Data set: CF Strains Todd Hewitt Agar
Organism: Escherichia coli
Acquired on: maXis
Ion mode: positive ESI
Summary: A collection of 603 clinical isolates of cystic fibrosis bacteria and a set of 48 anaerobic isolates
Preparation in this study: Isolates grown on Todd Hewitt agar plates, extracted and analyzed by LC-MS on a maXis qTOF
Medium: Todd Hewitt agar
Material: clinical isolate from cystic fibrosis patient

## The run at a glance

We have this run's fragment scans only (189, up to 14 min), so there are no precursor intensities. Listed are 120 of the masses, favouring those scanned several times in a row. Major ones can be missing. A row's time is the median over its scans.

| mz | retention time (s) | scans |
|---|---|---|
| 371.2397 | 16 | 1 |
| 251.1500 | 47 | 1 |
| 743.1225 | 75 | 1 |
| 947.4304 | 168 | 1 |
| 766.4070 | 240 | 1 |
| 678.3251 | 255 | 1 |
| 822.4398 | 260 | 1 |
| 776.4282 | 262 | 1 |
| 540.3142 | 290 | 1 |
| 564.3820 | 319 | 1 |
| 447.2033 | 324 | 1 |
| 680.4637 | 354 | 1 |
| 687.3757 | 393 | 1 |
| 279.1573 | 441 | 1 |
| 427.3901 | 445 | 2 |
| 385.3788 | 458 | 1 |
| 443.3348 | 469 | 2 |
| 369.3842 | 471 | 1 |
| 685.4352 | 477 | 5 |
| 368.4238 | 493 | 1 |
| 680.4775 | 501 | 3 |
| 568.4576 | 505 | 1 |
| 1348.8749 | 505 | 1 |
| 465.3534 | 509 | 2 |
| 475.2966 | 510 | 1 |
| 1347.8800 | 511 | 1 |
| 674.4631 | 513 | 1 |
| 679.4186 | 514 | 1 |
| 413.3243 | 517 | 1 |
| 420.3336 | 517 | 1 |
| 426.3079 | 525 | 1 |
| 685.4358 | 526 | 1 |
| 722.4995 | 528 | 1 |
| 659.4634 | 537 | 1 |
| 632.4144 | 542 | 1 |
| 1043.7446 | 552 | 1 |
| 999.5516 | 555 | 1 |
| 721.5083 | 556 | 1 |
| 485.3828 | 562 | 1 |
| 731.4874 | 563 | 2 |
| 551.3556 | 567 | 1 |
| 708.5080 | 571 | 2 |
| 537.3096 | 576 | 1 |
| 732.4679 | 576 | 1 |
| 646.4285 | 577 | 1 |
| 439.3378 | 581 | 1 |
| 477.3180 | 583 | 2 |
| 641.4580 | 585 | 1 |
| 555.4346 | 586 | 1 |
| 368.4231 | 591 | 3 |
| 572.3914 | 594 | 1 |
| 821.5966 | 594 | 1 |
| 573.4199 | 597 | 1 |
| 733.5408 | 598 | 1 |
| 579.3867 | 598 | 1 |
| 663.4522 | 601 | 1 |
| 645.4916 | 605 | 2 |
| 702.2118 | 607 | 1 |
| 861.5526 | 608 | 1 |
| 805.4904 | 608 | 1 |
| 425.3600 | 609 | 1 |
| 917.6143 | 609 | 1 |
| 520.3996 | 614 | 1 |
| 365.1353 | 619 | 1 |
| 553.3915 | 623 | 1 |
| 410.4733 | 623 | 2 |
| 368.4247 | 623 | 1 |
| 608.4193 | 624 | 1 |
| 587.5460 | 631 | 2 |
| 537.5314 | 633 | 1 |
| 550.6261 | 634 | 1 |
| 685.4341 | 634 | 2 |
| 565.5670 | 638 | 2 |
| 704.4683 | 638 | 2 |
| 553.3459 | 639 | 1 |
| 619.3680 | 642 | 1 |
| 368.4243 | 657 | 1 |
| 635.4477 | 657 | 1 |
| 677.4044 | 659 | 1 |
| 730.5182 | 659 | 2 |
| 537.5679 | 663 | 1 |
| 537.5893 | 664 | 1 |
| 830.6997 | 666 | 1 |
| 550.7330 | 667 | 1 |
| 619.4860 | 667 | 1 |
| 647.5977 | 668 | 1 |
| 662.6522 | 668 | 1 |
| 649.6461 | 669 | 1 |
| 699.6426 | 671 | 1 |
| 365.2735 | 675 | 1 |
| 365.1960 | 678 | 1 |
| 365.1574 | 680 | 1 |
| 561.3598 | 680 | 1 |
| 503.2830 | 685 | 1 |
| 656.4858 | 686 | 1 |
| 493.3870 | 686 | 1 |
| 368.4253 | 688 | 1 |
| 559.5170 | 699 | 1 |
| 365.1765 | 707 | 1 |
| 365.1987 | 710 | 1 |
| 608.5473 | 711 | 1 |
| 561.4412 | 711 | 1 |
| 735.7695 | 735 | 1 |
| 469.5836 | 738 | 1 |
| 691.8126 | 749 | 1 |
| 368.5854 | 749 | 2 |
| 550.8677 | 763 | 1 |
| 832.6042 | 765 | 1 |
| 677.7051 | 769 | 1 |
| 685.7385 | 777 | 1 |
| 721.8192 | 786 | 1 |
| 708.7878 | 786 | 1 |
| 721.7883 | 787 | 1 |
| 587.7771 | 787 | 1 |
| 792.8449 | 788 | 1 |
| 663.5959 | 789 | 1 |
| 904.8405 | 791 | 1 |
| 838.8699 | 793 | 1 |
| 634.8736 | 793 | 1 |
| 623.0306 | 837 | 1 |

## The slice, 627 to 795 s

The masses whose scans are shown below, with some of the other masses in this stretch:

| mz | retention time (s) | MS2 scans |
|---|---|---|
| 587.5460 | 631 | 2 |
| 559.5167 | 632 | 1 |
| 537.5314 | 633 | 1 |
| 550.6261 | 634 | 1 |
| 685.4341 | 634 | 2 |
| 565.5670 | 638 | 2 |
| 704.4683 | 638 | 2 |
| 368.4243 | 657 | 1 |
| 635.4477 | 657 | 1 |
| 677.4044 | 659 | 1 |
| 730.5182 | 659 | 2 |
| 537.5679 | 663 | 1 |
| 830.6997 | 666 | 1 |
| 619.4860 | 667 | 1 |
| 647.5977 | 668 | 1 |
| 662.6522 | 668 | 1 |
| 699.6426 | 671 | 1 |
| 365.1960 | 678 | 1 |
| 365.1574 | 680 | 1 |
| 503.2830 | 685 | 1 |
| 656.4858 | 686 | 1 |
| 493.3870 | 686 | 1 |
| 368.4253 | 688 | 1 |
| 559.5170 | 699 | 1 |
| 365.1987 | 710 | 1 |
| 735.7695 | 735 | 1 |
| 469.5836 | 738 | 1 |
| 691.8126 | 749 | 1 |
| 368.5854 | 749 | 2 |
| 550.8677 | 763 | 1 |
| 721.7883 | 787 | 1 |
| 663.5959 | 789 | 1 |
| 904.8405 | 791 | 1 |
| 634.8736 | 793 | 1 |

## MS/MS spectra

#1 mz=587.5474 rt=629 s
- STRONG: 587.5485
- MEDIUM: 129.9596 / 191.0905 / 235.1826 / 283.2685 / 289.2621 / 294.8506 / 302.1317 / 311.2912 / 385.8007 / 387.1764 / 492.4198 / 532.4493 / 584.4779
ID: Ion formula C36H72N2NaO2+; adduct and structure open. Another ion of the same compound would help confirm this.

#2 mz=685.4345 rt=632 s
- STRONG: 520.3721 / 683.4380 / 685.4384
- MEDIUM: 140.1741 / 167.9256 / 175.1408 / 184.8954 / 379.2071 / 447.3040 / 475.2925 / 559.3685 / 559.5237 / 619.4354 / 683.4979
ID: Best ion formula, uncertain: C42H63NaO4P+. Another ion of the same compound would help confirm this.

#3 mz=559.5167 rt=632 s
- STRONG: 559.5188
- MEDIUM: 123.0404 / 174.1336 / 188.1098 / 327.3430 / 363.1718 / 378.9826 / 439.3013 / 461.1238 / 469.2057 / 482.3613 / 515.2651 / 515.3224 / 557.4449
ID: Best ion formula, uncertain: C34H68N2NaO2+. Another ion of the same compound would help confirm this.

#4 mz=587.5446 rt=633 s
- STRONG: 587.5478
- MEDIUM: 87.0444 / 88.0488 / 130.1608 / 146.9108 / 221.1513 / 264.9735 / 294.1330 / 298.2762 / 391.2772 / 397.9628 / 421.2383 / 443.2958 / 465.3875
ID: Best ion formula, uncertain: C36H72N2NaO2+. Another ion of the same compound would help confirm this.

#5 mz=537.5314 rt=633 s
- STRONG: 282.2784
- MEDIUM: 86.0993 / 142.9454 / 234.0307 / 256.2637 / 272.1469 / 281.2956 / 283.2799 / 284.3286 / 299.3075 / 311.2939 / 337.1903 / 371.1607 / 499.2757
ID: Ion C34H69N2O2+, likely [M+H]+ of C34H68N2O2; structure open. This scan alone may not settle the call. Confidence 0.73.
Structure candidates for C34H68N2O2 [M+H]+, most likely first: 0.19 N-[2-(hexadecanoylamino)ethyl]hexadecanamide, CCCCCCCCCCCCCCCC(=O)NCCNC(=O)CCCCCCCCCCCCCCC; 0.03 2-hexyl-N-[2-(2-hexyldecanoylamino)ethyl]decanamide, CCCCCCCCC(CCCCCC)C(=O)NCCNC(=O)C(CCCCCC)CCCCCCCC; 0.78 other
Peak assignments: 256.2637 C16H34NO+; 281.2956 C18H37N2+; 282.2784 C18H36NO+; 284.3286 C19H42N+; 311.2939 C20H39O2+

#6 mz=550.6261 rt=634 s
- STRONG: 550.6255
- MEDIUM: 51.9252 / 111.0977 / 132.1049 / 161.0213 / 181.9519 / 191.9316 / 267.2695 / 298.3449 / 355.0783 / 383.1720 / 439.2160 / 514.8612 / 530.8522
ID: Best ion formula, uncertain: C38H80N+. This scan alone may not settle the call. Much of the strong signal is not assigned to this ion.

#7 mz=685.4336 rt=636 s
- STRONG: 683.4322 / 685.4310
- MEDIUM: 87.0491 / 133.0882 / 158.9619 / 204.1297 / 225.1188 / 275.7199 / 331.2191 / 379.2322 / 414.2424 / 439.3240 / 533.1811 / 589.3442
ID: Best ion formula, uncertain: C42H63NaO4P+. Another ion of the same compound would help confirm this.

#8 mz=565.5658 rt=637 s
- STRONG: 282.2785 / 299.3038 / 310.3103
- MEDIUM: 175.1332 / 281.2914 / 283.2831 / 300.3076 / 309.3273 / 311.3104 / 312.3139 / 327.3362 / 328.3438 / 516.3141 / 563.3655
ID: Likely N-[2-(hexadecanoylamino)ethyl]octadecanamide, CCCCCCCCCCCCCCCCCC(=O)NCCNC(=O)CCCCCCCCCCCCCCC or a close isomer (C36H72N2O2, [M+H]+). Confidence 0.73. Class: Fatty Acyls. This scan alone may not settle the call.
Peak assignments: 282.2785 C18H36NO+; 299.3038 C18H39N2O+; 309.3273 C20H41N2+; 310.3103 C20H40NO+; 327.3362 C20H43N2O+

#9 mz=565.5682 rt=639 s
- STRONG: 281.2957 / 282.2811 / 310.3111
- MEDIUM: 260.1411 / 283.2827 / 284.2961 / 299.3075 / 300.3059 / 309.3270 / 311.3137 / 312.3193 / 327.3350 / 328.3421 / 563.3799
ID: Best ion formula, uncertain: C36H73N2O2+. Confidence 0.58.
Structure candidates for C36H72N2O2 [M+H]+, most likely first: 0.31 N-[2-(hexadecanoylamino)ethyl]octadecanamide, CCCCCCCCCCCCCCCCCC(=O)NCCNC(=O)CCCCCCCCCCCCCCC; 0.08 N-[4-(hexadecanoylamino)butyl]hexadecanamide, CCCCCCCCCCCCCCCC(=O)NCCCCNC(=O)CCCCCCCCCCCCCCC; 0.61 other
Peak assignments: 281.2957 C18H37N2+; 284.2961 C18H38NO+; 309.3270 C20H41N2+; 310.3111 C20H40NO+; 327.3350 C20H43N2O+

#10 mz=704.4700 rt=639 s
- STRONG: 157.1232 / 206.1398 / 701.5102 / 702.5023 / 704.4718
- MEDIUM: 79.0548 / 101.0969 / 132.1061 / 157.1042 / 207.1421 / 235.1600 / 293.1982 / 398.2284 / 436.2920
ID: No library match. No confident formula. Low-mass fragments fit 101.0969 C6H13O+, 79.0548 C6H7+.

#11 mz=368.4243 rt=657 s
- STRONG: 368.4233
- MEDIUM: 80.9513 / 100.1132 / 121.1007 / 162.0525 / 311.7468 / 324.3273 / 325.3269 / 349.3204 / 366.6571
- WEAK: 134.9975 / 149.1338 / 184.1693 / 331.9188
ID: Best ion formula, uncertain: C25H54N+.

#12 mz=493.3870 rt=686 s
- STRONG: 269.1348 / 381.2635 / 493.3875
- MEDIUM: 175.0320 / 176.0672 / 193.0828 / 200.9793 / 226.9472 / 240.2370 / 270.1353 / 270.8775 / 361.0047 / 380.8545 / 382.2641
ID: Best ion formula, uncertain: C28H54NaO5+. This scan alone may not settle the call.

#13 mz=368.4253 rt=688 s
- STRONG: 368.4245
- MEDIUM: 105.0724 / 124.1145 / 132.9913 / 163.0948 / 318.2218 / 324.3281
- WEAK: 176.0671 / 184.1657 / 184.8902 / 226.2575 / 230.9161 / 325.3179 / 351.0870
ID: Best ion formula, uncertain: C25H54N+.

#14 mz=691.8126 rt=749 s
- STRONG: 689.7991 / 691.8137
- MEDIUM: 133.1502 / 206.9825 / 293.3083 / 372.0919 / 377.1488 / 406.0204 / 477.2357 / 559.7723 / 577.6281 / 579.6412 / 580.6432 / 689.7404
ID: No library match. No confident formula. Losses from the precursor: C5H8O4 to 559.7723.

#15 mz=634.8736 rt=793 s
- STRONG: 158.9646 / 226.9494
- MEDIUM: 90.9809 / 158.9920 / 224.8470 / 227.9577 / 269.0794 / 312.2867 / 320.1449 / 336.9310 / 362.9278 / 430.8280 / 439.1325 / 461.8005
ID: Reads as salt cluster ion. This scan alone may not settle the call. Confidence 0.78.

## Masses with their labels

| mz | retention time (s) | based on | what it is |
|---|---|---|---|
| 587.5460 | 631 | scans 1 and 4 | probably C36H72N2NaO2+ |
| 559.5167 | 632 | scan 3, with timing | probably [M+Na]+ of the molecule that gives 537.5314 (C34H68N2O2) |
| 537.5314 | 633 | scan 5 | probably C34H68N2O2 [M+H]+ |
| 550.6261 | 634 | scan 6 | tentatively C38H80N+ (the spectrum may be mixed) |
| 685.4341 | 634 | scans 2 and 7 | tentatively C42H63NaO4P+ |
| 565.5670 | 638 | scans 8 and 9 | likely N-[2-(hexadecanoylamino)ethyl]octadecanamide or an isomer, C36H72N2O2 [M+H]+, usually a lab contaminant |
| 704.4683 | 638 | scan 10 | not assigned |
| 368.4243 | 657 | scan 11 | tentatively C25H54N+ |
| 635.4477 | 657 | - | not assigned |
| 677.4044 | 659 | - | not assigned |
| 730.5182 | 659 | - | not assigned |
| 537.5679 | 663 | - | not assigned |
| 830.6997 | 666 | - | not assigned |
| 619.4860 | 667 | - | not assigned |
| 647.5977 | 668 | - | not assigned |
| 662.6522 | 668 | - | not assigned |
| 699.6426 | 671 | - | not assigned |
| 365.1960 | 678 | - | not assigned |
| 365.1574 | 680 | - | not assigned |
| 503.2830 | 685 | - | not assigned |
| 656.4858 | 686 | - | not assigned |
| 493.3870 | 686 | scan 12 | tentatively C28H54NaO5+ |
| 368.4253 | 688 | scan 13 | tentatively C25H54N+ |
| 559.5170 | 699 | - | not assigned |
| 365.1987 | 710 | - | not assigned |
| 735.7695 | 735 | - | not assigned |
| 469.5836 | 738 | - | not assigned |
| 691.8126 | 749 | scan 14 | not assigned |
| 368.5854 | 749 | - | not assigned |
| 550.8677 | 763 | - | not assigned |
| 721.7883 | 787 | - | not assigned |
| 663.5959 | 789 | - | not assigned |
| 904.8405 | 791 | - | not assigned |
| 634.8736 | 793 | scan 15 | probably a salt cluster ion |

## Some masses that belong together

- At 633 s, 2 masses probably come from one molecule, C34H68N2O2: 537.5314 [M+H]+ and 559.5167 [M+Na]+.